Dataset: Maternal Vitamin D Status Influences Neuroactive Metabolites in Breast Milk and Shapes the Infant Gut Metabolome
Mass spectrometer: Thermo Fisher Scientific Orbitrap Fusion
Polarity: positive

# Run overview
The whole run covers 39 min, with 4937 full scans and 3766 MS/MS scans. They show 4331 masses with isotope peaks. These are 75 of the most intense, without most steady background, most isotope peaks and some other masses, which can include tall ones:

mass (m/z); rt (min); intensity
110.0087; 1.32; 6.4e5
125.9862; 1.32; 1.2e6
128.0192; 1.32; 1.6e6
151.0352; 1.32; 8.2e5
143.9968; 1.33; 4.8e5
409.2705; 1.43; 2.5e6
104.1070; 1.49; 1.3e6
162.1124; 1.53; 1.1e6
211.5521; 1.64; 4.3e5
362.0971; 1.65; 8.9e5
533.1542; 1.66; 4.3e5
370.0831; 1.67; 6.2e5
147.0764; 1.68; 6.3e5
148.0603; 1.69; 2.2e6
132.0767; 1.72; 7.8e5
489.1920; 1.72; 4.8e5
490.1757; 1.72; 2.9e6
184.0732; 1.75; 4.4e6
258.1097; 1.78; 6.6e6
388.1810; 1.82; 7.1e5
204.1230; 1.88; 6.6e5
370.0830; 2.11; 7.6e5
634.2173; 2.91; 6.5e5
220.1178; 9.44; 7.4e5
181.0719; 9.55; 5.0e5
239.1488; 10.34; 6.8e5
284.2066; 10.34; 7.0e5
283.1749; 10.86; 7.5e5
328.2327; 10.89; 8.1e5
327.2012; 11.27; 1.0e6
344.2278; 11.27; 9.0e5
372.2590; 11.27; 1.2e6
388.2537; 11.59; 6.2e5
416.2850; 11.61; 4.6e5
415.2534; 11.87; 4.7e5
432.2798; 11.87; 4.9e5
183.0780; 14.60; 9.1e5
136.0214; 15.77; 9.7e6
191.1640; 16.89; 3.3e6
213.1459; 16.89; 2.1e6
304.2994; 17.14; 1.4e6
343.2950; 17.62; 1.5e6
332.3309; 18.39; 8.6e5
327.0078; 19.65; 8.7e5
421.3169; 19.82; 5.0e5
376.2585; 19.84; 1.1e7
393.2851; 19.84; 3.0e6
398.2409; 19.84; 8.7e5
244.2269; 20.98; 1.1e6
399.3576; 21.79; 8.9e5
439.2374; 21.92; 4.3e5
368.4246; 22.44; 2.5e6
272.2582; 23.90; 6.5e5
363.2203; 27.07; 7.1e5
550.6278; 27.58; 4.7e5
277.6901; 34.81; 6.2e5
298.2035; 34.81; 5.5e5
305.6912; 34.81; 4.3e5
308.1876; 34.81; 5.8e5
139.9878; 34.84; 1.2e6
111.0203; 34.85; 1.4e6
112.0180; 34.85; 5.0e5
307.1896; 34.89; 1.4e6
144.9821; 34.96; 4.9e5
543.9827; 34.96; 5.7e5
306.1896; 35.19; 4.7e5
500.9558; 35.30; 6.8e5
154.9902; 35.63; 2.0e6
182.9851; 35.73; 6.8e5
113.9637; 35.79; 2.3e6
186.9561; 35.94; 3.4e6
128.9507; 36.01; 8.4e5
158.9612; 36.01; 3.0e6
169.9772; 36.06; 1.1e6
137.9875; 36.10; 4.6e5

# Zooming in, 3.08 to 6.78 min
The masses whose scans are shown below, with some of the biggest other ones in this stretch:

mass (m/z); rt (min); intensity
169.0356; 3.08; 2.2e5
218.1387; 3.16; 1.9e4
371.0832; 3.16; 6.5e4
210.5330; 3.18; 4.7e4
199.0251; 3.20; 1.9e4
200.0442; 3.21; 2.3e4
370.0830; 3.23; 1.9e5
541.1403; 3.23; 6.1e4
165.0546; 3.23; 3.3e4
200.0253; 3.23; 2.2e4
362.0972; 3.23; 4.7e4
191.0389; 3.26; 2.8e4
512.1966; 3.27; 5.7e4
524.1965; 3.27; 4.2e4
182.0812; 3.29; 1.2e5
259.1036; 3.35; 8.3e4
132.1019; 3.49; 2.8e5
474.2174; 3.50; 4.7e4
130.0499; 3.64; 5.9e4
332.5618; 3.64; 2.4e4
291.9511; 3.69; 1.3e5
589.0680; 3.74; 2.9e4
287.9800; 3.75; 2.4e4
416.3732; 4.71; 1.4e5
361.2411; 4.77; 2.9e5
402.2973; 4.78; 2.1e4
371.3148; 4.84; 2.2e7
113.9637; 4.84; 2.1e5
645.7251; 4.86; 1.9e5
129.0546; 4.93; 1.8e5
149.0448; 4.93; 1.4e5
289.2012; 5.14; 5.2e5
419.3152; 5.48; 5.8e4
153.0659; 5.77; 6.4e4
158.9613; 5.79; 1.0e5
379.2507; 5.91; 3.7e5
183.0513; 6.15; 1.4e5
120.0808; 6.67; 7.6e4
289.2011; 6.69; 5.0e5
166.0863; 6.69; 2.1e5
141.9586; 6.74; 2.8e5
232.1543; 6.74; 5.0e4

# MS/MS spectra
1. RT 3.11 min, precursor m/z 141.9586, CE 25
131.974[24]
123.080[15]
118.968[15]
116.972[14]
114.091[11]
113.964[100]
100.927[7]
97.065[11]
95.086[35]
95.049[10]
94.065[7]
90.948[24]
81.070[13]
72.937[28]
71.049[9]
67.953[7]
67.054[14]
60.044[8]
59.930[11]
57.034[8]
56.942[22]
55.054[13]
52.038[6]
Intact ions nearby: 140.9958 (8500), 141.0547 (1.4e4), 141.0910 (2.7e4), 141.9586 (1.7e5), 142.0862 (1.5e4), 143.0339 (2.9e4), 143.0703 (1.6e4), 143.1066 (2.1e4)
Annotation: Reads as inorganic or metal-containing ion. Confidence 0.80.

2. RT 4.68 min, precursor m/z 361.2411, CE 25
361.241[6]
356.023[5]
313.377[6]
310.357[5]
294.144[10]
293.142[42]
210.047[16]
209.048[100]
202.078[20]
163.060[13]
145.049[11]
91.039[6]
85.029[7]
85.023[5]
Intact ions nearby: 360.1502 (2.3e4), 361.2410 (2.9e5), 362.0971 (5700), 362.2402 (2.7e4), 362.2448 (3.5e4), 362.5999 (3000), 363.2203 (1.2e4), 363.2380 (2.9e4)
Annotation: Low-mass fragments fit 91.039 C3H7O3+, 85.029 C4H5O2+.

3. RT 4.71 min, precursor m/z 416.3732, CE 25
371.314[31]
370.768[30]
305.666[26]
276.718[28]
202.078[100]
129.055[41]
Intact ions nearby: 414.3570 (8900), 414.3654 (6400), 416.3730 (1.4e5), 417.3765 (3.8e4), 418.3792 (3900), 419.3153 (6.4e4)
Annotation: Ion C24H50NO4+, likely [M+NH4]+ of C24H46O4; structure open.

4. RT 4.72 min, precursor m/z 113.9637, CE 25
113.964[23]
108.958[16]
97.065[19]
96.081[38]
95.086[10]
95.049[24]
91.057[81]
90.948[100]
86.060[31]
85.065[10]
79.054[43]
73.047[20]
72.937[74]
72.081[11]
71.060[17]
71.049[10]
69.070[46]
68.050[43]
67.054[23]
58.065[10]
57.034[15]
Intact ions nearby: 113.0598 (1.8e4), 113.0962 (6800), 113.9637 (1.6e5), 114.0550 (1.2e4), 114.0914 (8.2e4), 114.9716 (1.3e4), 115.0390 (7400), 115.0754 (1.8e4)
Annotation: No confident match or formula.

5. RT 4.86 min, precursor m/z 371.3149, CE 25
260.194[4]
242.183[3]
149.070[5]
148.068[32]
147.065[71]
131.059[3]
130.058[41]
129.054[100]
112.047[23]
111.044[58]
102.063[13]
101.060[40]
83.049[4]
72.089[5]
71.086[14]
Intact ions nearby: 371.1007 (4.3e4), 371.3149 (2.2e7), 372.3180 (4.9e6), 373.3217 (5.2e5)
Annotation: [M+H]+ of C22H42O4; best candidate, uncertain: Di(2-ethylhexyl) adipate, CCCCC(CC)COC(=O)CCCCC(=O)OCC(CC)CCCC. Confidence 0.69. Class: Fatty Acyls.
Annotated peaks: 71.086 C5H11+ | 83.049 C5H7O+ | 101.060 C5H9O2+ | 111.044 C6H7O2+ | 129.054 C6H9O3+ | 147.065 C6H11O4+
Ranked candidates for C22H42O4 [M+H]+: Di(2-ethylhexyl) adipate, CCCCC(CC)COC(=O)CCCCC(=O)OCC(CC)CCCC, p=0.69 | other, p=0.31

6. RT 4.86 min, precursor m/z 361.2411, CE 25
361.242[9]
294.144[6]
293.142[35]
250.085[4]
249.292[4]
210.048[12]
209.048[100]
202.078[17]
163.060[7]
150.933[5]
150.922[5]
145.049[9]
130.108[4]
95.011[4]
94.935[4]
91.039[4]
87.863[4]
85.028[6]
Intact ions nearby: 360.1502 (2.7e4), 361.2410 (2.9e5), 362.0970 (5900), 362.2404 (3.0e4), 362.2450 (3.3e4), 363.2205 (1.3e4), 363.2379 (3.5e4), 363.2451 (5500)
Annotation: Low-mass fragments fit 85.028 C4H5O2+.

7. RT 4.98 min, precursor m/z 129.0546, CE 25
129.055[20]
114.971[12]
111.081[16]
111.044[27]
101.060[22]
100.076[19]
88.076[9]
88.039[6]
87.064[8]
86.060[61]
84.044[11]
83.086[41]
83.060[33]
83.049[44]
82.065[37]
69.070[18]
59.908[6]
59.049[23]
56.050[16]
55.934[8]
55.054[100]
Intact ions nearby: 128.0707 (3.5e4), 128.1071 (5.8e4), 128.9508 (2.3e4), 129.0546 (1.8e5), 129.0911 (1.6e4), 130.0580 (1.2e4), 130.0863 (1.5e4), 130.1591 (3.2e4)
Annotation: Ion C6H9O3+, likely [M+H]+ of C6H8O3; structure open.

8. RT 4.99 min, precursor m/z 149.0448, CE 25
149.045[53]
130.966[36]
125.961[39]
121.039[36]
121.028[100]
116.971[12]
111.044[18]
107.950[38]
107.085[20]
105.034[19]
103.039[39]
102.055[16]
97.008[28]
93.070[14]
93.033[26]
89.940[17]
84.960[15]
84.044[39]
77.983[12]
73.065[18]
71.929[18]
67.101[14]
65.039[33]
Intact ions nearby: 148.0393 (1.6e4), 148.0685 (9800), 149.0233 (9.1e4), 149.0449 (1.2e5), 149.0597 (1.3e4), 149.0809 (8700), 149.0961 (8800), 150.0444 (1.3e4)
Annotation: Tentative composition C5H9O5+. The call may need more than this one scan. The spectrum may be mixed.

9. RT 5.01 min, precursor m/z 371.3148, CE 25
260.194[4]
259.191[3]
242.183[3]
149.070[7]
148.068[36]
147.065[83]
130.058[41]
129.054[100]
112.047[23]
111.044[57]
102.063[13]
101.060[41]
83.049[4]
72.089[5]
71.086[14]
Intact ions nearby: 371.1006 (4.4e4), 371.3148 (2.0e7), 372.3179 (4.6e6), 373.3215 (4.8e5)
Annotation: [M+H]+ of C22H42O4; best candidate, uncertain: Di(2-ethylhexyl) adipate, CCCCC(CC)COC(=O)CCCCC(=O)OCC(CC)CCCC. Confidence 0.69. Class: Fatty Acyls.
Annotated peaks: 71.086 C5H11+ | 101.060 C5H9O2+ | 111.044 C6H7O2+ | 129.054 C6H9O3+ | 147.065 C6H11O4+
Ranked candidates for C22H42O4 [M+H]+: Di(2-ethylhexyl) adipate, CCCCC(CC)COC(=O)CCCCC(=O)OCC(CC)CCCC, p=0.69 | other, p=0.31

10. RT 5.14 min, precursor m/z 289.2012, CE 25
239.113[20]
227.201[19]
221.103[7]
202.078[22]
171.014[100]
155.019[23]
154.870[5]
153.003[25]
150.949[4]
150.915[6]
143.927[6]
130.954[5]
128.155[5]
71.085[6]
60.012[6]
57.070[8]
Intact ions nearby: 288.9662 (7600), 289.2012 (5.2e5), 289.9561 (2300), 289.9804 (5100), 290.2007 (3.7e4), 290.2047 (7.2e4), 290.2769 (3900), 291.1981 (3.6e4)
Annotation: Low-mass fragments fit 71.085 C5H11+, 57.070 C4H9+.

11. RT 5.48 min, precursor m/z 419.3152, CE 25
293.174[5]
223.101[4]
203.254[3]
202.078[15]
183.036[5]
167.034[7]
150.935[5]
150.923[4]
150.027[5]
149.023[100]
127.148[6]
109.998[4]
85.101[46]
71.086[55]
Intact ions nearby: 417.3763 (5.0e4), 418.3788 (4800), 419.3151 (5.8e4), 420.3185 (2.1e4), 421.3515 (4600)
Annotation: Likely Diisononyl phthalate, CC(C)CCCCCCOC(=O)c1ccccc1C(=O)OCCCCCCC(C)C or a close isomer (C26H42O4, [M+H]+). Confidence 0.82. Class: Benzene and substituted derivatives.
Annotated peaks: 71.086 C5H11+ | 85.101 C6H13+ | 127.148 C9H19+ | 149.023 C8H5O3+ | 167.034 C8H7O4+ | 293.174 C17H25O4+
Ranked candidates for C26H42O4 [M+H]+: Diisononyl phthalate, CC(C)CCCCCCOC(=O)c1ccccc1C(=O)OCCCCCCC(C)C, p=0.20 | Bis(3,5,5-trimethylhexyl) phthalate, CC(CCOC(=O)c1ccccc1C(=O)OCCC(C)CC(C)(C)C)CC(C)(C)C, p=0.09 | bis(2,4-dimethylheptyl) benzene-1,2-dicarboxylate, CCCC(C)CC(C)COC(=O)c1ccccc1C(=O)OCC(C)CC(C)CCC, p=0.05 | Dinonyl phthalate, CCCCCCCCCOC(=O)c1ccccc1C(=O)OCCCCCCCCC, p=0.04 | other, p=0.62

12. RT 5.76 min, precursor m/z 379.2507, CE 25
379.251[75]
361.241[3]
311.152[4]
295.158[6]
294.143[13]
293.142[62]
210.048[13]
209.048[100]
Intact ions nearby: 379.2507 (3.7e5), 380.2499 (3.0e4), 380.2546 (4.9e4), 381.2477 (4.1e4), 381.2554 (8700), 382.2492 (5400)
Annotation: Formula candidates: C19H39O5S+ 0.89. The first would be C19H38O5S as [M+H]+. Assuming C19H39O5S+: peaks explained: 295.158 C13H27O5S+, 293.142 C13H25O5S+, 209.048 C7H13O5S+.

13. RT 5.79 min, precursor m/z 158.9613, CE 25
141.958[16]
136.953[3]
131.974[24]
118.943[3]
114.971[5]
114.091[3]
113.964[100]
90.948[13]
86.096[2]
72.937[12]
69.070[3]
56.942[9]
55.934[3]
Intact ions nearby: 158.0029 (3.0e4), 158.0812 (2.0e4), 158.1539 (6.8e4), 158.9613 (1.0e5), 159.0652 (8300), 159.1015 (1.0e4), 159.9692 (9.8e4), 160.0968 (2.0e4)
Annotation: Reads as salt cluster ion. Confidence 0.80.

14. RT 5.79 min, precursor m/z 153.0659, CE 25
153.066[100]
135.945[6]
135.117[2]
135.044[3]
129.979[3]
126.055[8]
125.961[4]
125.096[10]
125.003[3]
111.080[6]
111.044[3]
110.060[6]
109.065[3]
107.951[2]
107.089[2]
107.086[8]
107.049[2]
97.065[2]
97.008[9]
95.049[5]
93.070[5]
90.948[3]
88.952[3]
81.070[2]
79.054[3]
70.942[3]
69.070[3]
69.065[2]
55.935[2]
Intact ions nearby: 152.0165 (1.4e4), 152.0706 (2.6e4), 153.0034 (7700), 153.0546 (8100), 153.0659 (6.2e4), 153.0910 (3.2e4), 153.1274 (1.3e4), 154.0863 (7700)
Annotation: Tentative composition C7H9N2O2+. The spectrum may be mixed.

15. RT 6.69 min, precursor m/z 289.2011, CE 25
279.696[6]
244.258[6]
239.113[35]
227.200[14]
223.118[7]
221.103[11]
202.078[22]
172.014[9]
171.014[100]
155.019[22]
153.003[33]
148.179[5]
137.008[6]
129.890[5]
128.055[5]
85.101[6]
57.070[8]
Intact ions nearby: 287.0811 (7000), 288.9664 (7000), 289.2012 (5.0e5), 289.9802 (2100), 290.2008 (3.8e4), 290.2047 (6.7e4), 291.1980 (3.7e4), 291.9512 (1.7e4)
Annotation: Low-mass fragments fit 85.101 C6H13+, 57.070 C4H9+.

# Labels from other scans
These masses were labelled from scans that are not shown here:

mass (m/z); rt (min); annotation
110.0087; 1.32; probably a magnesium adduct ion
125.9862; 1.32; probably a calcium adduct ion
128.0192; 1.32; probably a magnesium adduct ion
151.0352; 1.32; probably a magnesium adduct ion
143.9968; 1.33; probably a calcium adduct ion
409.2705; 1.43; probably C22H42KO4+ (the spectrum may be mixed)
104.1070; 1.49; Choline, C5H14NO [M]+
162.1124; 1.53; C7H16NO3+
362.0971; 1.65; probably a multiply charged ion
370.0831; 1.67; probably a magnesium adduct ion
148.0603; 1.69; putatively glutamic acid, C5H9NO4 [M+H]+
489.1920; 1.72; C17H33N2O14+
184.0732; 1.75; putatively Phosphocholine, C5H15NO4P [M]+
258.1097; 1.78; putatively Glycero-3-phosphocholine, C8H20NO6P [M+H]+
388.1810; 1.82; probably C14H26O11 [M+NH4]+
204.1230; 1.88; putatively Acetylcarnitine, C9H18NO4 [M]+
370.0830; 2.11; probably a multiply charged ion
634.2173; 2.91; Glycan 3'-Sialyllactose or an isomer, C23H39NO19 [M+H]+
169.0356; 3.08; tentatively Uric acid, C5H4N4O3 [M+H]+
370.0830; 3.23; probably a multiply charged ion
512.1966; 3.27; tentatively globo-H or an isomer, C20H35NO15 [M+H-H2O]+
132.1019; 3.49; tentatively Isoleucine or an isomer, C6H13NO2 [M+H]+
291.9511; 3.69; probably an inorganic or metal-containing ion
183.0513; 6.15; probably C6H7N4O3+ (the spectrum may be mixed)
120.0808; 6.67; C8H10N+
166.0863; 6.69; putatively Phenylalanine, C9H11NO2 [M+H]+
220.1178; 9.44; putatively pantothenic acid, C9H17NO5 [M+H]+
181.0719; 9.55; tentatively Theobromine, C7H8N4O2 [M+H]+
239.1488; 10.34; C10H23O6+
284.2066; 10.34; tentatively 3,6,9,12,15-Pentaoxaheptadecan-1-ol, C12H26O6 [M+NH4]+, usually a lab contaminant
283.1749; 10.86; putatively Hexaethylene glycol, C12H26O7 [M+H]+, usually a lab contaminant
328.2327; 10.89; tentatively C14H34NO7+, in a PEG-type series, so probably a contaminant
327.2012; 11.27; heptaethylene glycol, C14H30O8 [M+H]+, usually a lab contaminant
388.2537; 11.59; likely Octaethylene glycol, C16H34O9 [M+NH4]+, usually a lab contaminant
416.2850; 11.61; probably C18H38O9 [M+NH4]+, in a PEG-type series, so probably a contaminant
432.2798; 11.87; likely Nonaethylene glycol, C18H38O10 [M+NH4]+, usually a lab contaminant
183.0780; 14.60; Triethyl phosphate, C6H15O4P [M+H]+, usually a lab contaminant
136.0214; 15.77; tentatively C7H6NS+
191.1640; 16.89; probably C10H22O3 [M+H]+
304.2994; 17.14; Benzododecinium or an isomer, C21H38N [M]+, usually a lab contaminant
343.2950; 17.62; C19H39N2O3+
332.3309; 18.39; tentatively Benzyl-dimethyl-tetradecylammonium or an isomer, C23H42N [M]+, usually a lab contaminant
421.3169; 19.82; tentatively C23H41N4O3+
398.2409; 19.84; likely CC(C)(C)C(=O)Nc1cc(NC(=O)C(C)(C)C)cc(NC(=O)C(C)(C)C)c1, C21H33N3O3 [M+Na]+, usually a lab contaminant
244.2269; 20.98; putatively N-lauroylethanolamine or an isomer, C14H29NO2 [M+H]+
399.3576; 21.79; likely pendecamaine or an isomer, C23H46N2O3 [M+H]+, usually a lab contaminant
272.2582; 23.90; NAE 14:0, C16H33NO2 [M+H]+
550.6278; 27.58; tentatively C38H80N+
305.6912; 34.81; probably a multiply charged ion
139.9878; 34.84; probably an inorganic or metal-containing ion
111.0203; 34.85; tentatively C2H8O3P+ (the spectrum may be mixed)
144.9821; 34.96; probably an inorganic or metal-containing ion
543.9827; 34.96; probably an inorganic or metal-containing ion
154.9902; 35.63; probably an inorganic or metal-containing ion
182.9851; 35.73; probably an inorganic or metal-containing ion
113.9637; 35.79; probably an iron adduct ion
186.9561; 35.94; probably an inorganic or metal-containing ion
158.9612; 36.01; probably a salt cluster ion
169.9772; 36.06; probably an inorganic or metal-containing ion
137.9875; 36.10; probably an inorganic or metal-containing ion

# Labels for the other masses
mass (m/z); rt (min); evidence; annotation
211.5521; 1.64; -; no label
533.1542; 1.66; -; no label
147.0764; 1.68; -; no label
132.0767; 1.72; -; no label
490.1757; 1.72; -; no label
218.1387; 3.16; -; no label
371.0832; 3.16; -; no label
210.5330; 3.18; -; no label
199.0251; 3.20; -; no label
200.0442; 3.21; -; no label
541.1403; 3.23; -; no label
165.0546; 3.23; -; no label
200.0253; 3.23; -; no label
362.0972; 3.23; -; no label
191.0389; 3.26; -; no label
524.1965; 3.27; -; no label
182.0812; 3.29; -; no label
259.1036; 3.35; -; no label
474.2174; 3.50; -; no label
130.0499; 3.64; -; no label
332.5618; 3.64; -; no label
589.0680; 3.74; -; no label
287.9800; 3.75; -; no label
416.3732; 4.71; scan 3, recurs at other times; probably C24H46O4 [M+NH4]+ (perhaps background, or a peak's tail)
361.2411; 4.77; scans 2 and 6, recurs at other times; no label (perhaps background, or a peak's tail)
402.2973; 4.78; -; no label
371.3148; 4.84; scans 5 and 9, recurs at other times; tentatively Di(2-ethylhexyl) adipate, C22H42O4 [M+H]+, usually a lab contaminant (perhaps background, or a peak's tail)
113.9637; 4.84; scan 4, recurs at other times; no label (perhaps background, or a peak's tail)
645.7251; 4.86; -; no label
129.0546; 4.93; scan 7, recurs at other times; probably C6H8O3 [M+H]+ (perhaps background, or a peak's tail)
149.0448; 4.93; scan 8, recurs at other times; tentatively C5H9O5+ (the spectrum may be mixed) (perhaps background, or a peak's tail)
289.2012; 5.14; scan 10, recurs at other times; no label (perhaps background, or a peak's tail)
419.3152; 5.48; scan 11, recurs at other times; likely Diisononyl phthalate or an isomer, C26H42O4 [M+H]+, usually a lab contaminant (perhaps background, or a peak's tail)
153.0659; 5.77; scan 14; tentatively C7H9N2O2+ (the spectrum may be mixed)
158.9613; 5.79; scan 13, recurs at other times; probably a salt cluster ion (perhaps background, or a peak's tail)
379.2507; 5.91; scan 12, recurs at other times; no label (perhaps background, or a peak's tail)
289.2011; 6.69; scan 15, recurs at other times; no label (perhaps background, or a peak's tail)
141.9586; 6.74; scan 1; probably an inorganic or metal-containing ion
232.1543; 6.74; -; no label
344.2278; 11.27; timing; probably [M+NH4]+ of the molecule that gives 327.2012 (heptaethylene glycol), usually a lab contaminant
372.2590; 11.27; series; likely an ethoxylated polymer, in a series with steps of C2H4O
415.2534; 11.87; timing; probably [M+H]+ of the molecule that gives 432.2798 (likely Nonaethylene glycol), usually a lab contaminant
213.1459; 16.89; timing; probably [M+Na]+ of the molecule that gives 191.1640 (C10H22O3)
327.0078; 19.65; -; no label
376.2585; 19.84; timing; probably [M+H]+ of the molecule that gives 398.2409 (C21H33N3O3), usually a lab contaminant
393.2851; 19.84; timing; probably [M+NH4]+ of the molecule that gives 398.2409 (C21H33N3O3), usually a lab contaminant
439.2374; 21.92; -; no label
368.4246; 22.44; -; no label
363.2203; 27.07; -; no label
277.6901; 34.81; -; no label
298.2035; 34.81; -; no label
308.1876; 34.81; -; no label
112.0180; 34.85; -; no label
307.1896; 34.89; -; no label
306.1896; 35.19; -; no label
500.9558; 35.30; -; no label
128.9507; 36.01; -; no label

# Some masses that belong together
- At 11.27 min, 2 masses probably come from one molecule, heptaethylene glycol (C14H30O8), usually a lab contaminant: 327.2012 [M+H]+ and 344.2278 [M+NH4]+.
- At 11.87 min, 2 masses probably come from one molecule, likely Nonaethylene glycol (C18H38O10), usually a lab contaminant: 432.2798 [M+NH4]+ and 415.2534 [M+H]+.
- At 16.89 min, 2 masses probably come from one molecule, C10H22O3: 191.1640 [M+H]+ and 213.1459 [M+Na]+.
- At 19.84 min, 3 masses probably come from one molecule, likely CC(C)(C)C(=O)Nc1cc(NC(=O)C(C)(C)C)cc(NC(=O)C(C)(C)C)c1 (C21H33N3O3), usually a lab contaminant: 398.2409 [M+Na]+, 376.2585 [M+H]+ and 393.2851 [M+NH4]+.